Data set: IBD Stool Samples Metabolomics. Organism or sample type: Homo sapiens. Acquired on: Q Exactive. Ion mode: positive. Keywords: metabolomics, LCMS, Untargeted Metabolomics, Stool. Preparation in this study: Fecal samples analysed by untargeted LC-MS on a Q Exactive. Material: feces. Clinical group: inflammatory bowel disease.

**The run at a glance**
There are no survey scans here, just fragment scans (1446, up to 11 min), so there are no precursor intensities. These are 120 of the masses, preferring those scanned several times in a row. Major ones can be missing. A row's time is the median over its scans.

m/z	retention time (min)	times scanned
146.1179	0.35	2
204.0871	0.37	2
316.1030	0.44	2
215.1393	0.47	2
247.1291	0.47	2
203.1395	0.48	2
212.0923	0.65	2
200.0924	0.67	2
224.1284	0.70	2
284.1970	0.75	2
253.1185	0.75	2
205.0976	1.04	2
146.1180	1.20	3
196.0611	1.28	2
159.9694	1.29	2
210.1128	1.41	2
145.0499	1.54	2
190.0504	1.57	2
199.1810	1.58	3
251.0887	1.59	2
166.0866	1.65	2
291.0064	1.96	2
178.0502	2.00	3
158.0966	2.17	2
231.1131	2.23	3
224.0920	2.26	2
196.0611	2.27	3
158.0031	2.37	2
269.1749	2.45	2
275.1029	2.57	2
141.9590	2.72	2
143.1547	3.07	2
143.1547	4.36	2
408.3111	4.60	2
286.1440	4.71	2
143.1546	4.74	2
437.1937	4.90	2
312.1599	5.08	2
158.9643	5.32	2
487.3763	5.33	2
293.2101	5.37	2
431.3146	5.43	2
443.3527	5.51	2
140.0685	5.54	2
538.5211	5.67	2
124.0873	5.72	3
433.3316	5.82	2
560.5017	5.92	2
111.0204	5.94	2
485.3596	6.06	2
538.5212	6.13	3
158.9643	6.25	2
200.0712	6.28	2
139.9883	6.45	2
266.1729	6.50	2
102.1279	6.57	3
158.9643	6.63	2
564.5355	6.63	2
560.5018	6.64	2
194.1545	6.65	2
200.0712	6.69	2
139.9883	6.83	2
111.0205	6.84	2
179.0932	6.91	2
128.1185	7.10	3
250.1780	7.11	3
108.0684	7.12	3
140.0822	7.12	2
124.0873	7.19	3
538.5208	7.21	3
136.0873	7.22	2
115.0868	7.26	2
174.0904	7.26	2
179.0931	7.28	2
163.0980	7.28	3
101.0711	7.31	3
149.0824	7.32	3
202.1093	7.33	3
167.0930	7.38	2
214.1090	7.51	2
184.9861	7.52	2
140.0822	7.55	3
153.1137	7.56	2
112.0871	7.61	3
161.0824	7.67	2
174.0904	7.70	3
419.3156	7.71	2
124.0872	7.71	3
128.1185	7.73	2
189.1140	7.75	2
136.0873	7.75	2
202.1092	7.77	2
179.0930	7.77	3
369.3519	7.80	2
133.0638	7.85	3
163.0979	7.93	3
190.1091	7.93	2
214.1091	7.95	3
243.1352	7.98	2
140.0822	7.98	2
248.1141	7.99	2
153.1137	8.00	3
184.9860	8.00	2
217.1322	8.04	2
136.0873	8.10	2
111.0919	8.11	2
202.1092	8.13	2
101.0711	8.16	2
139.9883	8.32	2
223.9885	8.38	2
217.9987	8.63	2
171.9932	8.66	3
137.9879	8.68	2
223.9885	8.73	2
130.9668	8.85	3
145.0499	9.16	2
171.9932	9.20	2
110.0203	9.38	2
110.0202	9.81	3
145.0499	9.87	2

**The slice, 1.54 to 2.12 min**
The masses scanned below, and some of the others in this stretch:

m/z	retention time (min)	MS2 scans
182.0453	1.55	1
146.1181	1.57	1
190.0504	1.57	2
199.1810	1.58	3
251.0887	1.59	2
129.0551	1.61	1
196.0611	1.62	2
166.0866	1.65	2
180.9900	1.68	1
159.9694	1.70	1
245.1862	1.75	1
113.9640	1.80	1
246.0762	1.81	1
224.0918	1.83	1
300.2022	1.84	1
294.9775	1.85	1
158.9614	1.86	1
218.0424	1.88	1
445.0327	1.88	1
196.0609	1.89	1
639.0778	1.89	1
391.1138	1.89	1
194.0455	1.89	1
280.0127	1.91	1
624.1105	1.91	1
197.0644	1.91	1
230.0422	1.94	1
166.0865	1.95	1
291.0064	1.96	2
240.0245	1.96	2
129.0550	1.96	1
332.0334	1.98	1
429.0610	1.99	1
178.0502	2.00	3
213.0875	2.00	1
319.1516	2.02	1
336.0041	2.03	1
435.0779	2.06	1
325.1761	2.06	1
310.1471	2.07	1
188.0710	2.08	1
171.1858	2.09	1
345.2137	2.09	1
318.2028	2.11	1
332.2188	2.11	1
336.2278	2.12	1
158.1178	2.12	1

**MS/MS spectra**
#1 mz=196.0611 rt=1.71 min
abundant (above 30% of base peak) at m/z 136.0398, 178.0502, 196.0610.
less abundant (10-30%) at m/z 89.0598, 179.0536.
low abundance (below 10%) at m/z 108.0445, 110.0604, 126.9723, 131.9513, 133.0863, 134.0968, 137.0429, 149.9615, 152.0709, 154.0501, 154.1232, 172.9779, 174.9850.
Level 3: C9H9NO4 | [M+H]+ | N-Acetyl Mesalazine or isomer | CC(=O)Nc1ccc(O)c(C(=O)O)c1.
Fragment ions:
- 108.0445 C6H6NO+ loss of C3H4O3
- 110.0604 C6H8NO+ loss of C3H2O3
- 136.0398 C7H6NO2+ loss of C2H4O2
- 152.0709 C8H10NO2+ loss of CO2
- 154.0501 C7H8NO3+ loss of C2H2O
- 178.0502 C9H8NO3+ loss of H2O
- 196.0610 precursor

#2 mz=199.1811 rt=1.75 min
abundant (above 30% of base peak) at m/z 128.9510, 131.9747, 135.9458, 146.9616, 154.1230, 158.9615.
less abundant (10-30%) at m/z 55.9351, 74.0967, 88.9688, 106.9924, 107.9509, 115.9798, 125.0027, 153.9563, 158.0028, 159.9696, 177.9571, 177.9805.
Tentative composition C11H23N2O+. This spectrum alone may not be enough to confirm it. Much of the strong signal is not assigned to this ion.

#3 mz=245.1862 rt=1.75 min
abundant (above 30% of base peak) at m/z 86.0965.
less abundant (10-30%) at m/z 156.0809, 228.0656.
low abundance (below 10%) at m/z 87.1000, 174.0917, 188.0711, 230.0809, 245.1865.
Likely Leucylleucine, CC(C)CC(N)C(=O)NC(CC(C)C)C(=O)O or a close isomer (C12H24N2O3, [M+H]+). Estimated probability 0.73.
Fragment ions:
- 86.0965 C5H12N+
- 245.1865 precursor

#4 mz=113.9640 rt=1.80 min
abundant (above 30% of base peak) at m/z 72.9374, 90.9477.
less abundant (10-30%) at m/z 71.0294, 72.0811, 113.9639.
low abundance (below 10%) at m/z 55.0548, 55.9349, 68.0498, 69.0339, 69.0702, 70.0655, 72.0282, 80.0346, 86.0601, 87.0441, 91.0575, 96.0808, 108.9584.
Probably not a sample metabolite as such: iron adduct ion, FeC2H4NO+. Estimated probability 0.97.

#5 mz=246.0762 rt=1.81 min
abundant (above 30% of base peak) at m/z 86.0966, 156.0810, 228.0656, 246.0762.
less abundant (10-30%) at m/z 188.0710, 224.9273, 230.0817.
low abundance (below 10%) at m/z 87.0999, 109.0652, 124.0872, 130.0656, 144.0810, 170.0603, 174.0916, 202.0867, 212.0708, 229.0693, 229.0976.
Composition C13H12NO4+; not identified further.

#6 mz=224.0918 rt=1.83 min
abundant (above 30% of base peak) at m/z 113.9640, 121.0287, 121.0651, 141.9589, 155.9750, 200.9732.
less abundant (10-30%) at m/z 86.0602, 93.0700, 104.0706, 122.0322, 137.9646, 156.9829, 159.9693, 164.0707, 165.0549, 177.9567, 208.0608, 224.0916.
C11H14NO4+; most likely C11H13NO4 as [M+H]+. No structure assigned. Estimated probability 0.82.
Fragment ions:
- 86.0602 C4H8NO+
- 93.0700 C7H9+
- 104.0706 C4H10NO2+
- 121.0287 C7H5O2+
- 121.0651 C8H9O+
- 164.0707 C9H10NO2+ loss of C2H4O2
- 165.0549 C9H9O3+ loss of C2H5NO
- 208.0608 C10H10NO4+ loss of CH4
- 224.0916 precursor

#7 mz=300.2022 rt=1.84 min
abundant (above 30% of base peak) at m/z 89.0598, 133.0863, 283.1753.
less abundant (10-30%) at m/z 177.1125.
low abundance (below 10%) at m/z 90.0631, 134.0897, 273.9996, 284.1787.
Hexaethylene glycol, OCCOCCOCCOCCOCCOCCO; C12H26O7, [M+NH4]+. No standard was run. Estimated probability 0.92.
Fragment ions:
- 89.0598 C4H9O2+
- 133.0863 C6H13O3+
- 283.1753 C12H27O7+ loss of NH3
Chance of each structure for C12H26O7 [M+NH4]+:
- Hexaethylene glycol, OCCOCCOCCOCCOCCOCCO, p=0.92
- other, p=0.08

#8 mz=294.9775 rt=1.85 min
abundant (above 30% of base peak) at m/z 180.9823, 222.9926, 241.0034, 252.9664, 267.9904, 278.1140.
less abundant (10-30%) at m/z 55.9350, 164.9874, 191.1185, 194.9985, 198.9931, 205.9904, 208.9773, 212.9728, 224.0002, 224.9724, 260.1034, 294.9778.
Probably not a sample metabolite as such: iron adduct ion, FeC10H9NO6+. Estimated probability 0.81.

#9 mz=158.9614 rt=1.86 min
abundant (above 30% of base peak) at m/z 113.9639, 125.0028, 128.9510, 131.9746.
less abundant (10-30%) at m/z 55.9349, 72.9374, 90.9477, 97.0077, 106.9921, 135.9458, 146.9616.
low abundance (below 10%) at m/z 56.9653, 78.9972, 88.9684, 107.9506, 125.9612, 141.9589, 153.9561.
Likely salt cluster ion. Estimated probability 0.80.

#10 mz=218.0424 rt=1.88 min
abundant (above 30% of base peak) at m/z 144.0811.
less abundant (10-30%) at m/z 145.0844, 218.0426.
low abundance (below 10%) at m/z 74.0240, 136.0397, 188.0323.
Composition C9H9NNaO4+; not identified further. This ion alone may not settle the call. Much of the strong signal is not assigned to this ion.

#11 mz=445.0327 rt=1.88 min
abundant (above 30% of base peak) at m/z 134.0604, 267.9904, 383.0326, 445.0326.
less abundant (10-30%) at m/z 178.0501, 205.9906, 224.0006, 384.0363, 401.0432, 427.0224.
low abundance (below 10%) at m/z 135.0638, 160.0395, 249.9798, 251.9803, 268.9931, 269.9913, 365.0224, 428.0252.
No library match. No confident formula. Neutral losses: H2O to 427.0224, CO2 to 401.0432.

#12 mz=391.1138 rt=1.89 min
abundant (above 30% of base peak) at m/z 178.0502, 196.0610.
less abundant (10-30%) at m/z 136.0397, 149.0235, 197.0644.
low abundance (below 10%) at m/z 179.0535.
Composition C18H19N2O8+; not identified further. Estimated probability 1.00.
Fragment ions:
- 136.0397 C7H6NO2+
- 149.0235 C8H5O3+
- 178.0502 C9H8NO3+
- 196.0610 C9H10NO4+

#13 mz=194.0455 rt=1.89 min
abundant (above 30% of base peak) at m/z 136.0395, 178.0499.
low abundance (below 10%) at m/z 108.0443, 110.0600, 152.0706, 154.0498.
C9H8NO4+; most likely C9H7NO4 as [M+H]+. No structure assigned.

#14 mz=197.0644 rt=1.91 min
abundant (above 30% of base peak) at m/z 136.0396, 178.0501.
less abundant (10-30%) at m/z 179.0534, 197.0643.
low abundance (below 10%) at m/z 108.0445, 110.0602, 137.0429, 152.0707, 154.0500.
C9H10NO4+; most likely C9H9NO4 as [M+H]+. No structure assigned. What was isolated is the M+1 isotope of that ion. Estimated probability 0.93.

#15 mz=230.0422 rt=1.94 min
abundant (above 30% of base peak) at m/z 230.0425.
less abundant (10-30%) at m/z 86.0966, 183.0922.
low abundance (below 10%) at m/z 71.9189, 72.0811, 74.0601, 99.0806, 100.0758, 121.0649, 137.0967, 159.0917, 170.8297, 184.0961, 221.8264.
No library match. No confident formula. By mass alone: 121.0649 C8H9O+, 74.0601 C3H8NO+, 72.0811 C4H10N+.

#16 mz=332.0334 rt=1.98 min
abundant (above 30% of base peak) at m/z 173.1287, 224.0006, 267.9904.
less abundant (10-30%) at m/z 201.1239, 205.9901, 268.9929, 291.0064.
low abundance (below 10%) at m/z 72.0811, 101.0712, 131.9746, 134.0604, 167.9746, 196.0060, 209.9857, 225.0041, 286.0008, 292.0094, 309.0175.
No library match. No confident formula. By mass alone: 101.0712 C4H9N2O+, 72.0811 C4H10N+.

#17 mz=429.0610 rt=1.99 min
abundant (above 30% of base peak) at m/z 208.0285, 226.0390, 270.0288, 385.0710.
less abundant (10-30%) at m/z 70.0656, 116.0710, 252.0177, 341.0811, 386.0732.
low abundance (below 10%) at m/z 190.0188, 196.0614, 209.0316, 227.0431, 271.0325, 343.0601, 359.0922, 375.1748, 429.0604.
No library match. Formula candidates: C16H17N2O10S+, score 0.08. Neutral losses: CO2 to 385.0710. By mass alone: 116.0710 C5H10NO2+, 70.0656 C4H8N+.

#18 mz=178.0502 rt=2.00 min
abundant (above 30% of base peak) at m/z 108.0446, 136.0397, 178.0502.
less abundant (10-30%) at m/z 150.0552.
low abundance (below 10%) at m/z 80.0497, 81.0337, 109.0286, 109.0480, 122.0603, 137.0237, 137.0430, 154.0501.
Composition C9H8NO3+; not identified further. May be an in-source fragment. Estimated probability 1.00.
Fragment ions:
- 80.0497 C5H6N+ loss of C4H2O3
- 81.0337 C5H5O+ loss of C4H3NO2
- 108.0446 C6H6NO+ loss of C3H2O2
- 122.0603 C7H8NO+ loss of C2O2
- 136.0397 C7H6NO2+ loss of C2H2O
- 137.0237 C7H5O3+ loss of C2H3N
- 150.0552 C8H8NO2+ loss of CO
- 178.0502 precursor

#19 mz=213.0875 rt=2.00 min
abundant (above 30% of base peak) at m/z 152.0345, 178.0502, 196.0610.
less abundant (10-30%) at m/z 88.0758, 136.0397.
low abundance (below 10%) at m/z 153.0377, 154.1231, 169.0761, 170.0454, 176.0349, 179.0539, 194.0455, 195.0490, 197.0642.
Likely N-Acetyl Mesalazine, CC(=O)Nc1ccc(O)c(C(=O)O)c1 (C9H9NO4, [M+NH4]+). Estimated probability 0.83. Class: Benzene and substituted derivatives.
Fragment ions:
- 88.0758 C4H10NO+
- 136.0397 C7H6NO2+ loss of C2H7NO2
- 152.0345 C7H6NO3+ loss of C2H7NO
- 170.0454 C7H8NO4+ loss of C2H5N
- 178.0502 C9H8NO3+ loss of H2O + NH3
- 196.0610 C9H10NO4+ loss of NH3
Chance of each structure for C9H9NO4 [M+NH4]+:
- N-Acetyl Mesalazine, CC(=O)Nc1ccc(O)c(C(=O)O)c1, p=0.83
- 5-acetyl-2-amino-4-hydroxybenzoic acid, CC(=O)c1cc(C(=O)O)c(N)cc1O, p=0.03
- other, p=0.14

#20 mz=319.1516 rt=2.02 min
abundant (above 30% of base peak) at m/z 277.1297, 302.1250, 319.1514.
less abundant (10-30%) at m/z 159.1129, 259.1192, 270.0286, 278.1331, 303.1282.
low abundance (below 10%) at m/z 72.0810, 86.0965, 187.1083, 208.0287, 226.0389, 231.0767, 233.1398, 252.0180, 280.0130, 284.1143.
Tentative composition C14H19N6O3+. Estimated probability 0.77.
Fragment ions:
- 159.1129 C7H15N2O2+
- 231.0767 C12H11N2O3+ loss of C2H8N4
- 233.1398 C12H17N4O+ loss of C2H2N2O2
- 259.1192 C13H15N4O2+ loss of CH4N2O
- 277.1297 C13H17N4O3+ loss of CH2N2
- 284.1143 C14H14N5O2+ loss of H2O + NH3
- 302.1250 C14H16N5O3+ loss of NH3
- 319.1514 precursor

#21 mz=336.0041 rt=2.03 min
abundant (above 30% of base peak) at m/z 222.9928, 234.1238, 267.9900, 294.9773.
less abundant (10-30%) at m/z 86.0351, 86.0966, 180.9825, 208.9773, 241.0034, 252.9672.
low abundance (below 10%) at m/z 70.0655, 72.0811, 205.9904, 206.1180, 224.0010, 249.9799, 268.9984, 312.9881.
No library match. No confident formula. By mass alone: 86.0966 C5H12N+, 72.0811 C4H10N+, 70.0655 C4H8N+.

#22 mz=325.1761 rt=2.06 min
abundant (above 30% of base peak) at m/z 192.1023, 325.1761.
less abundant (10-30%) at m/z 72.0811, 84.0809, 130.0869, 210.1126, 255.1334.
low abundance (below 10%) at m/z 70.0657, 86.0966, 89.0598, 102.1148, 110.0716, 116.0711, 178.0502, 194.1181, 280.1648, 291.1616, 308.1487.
Tentative composition C16H25N2O5+. This ion alone may not settle the call. Estimated probability 0.66.
Fragment ions:
- 70.0657 C4H8N+
- 72.0811 C4H10N+
- 84.0809 C5H10N+
- 86.0966 C5H12N+
- 89.0598 C4H9O2+
- 116.0711 C5H10NO2+
- 130.0869 C6H12NO2+
- 178.0502 C9H8NO3+
- 192.1023 C11H14NO2+
- 194.1181 C11H16NO2+
- 210.1126 C11H16NO3+
- 308.1487 C16H22NO5+ loss of NH3
- 325.1761 precursor

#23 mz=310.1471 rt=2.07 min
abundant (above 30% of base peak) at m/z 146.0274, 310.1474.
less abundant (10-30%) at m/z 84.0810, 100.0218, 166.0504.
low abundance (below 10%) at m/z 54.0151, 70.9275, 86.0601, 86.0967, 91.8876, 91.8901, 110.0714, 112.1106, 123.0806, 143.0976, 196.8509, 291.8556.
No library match. Formula candidates: C16H24NO3S+, score 0.48. By mass alone: 123.0806 C8H11O+, 110.0714 C5H8N3+, 86.0967 C5H12N+, 86.0601 C4H8NO+, 84.0810 C5H10N+. Often a marker: 84.0810 (lysine or pipecolate immonium); isomers are possible.

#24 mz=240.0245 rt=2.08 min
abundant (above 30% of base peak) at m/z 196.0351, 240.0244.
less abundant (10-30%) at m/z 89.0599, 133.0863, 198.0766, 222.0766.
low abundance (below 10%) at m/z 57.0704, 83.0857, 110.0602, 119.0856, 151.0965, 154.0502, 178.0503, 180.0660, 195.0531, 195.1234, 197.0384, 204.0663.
Comes out with scan 19, and together they fit one molecule, C9H9NO4, as [M+NH4]+ there and [M+2Na-H]+ here. Going by this scan only: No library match. No confident formula. Neutral losses: CO2 to 196.0351.

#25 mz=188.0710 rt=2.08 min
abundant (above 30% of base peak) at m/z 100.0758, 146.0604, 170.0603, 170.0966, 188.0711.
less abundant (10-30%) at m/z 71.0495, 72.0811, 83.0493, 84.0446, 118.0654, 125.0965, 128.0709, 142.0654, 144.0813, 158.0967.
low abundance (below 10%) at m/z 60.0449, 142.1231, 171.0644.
Composition C11H10NO2+; not identified further. May be an in-source fragment. Estimated probability 0.99.
Fragment ions:
- 83.0493 C5H7O+
- 84.0446 C4H6NO+
- 118.0654 C8H8N+ loss of C3H2O2
- 142.0654 C10H8N+ loss of CH2O2
- 144.0813 C10H10N+ loss of CO2
- 146.0604 C9H8NO+ loss of C2H2O
- 170.0603 C11H8NO+ loss of H2O
- 188.0711 precursor

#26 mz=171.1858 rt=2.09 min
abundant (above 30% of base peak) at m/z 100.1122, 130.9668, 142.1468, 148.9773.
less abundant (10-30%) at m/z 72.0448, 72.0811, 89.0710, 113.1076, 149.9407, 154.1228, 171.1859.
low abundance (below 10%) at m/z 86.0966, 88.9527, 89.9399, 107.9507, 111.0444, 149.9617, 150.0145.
C10H23N2+; most likely C10H22N2 as [M+H]+. No structure assigned. Estimated probability 0.77.
Fragment ions:
- 72.0811 C4H10N+ loss of C6H13N
- 86.0966 C5H12N+ loss of C5H11N
- 100.1122 C6H14N+ loss of C4H9N
- 113.1076 C6H13N2+ loss of C4H10
- 171.1859 precursor

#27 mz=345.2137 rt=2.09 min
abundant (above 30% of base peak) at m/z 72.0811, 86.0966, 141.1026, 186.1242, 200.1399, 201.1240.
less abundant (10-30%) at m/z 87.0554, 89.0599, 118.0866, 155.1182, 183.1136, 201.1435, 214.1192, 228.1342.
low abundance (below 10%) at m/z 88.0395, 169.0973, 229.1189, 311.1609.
C15H29N4O5+; most likely C15H28N4O5 as [M+H]+. No structure assigned. Estimated probability 0.98.
Fragment ions:
- 72.0811 C4H10N+
- 86.0966 C5H12N+
- 87.0554 C3H7N2O+
- 88.0395 C3H6NO2+
- 89.0599 C4H9O2+
- 118.0866 C5H12NO2+
- 141.1026 C7H13N2O+
- 155.1182 C8H15N2O+
- 169.0973 C8H13N2O2+
- 183.1136 C9H15N2O2+
- 186.1242 C8H16N3O2+
- 200.1399 C9H18N3O2+
- 201.1240 C9H17N2O3+
- 214.1192 C9H16N3O3+
- 228.1342 C10H18N3O3+
- 229.1189 C10H17N2O4+

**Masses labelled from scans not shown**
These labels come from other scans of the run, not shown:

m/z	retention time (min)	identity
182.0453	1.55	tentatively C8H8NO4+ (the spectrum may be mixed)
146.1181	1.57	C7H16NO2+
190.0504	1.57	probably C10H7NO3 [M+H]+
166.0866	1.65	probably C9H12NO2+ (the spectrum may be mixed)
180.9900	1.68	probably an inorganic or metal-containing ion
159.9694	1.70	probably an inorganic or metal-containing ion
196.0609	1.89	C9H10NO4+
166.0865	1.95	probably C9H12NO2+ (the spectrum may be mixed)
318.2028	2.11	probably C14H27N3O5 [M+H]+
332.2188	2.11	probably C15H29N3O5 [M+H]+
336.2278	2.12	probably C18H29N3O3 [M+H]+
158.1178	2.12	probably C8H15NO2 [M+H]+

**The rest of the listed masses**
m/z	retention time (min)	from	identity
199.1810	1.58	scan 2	tentatively C11H23N2O+ (the spectrum may be mixed)
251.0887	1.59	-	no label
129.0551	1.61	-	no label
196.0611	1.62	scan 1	tentatively N-Acetyl Mesalazine or an isomer, C9H9NO4 [M+H]+
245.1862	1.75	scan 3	likely Leucylleucine or an isomer, C12H24N2O3 [M+H]+
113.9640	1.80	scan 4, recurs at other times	probably an iron adduct ion (perhaps background, or a peak's tail)
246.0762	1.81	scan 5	probably C13H12NO4+
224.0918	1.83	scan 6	probably C11H13NO4 [M+H]+
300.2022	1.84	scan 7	Hexaethylene glycol, C12H26O7 [M+NH4]+, usually a lab contaminant
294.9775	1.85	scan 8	probably an iron adduct ion
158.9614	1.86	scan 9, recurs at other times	probably a salt cluster ion (perhaps background, or a peak's tail)
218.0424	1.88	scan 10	probably C9H9NNaO4+ (the spectrum may be mixed)
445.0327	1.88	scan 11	no label
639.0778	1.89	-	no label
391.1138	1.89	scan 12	C18H19N2O8+
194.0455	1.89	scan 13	probably C9H7NO4 [M+H]+
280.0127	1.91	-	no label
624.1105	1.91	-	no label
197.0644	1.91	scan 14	perhaps an isotope peak of C9H10NO4+
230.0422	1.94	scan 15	no label
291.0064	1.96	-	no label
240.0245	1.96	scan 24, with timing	probably [M+2Na-H]+ of the molecule that gives 213.0875 (likely N-Acetyl Mesalazine)
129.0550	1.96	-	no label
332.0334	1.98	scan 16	no label
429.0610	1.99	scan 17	no label
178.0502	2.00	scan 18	C9H8NO3+
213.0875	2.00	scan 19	likely N-Acetyl Mesalazine, C9H9NO4 [M+NH4]+
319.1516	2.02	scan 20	tentatively C14H19N6O3+
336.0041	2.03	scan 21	no label
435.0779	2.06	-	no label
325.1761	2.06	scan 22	tentatively C16H25N2O5+
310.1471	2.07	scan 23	no label
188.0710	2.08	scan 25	C11H10NO2+
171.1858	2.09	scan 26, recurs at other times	probably C10H22N2 [M+H]+ (perhaps background, or a peak's tail)
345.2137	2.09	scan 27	probably C15H28N4O5 [M+H]+

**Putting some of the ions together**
- At 2.00 min, 2 masses probably come from one molecule, likely N-Acetyl Mesalazine (C9H9NO4): 213.0875 [M+NH4]+ and 240.0245 [M+2Na-H]+.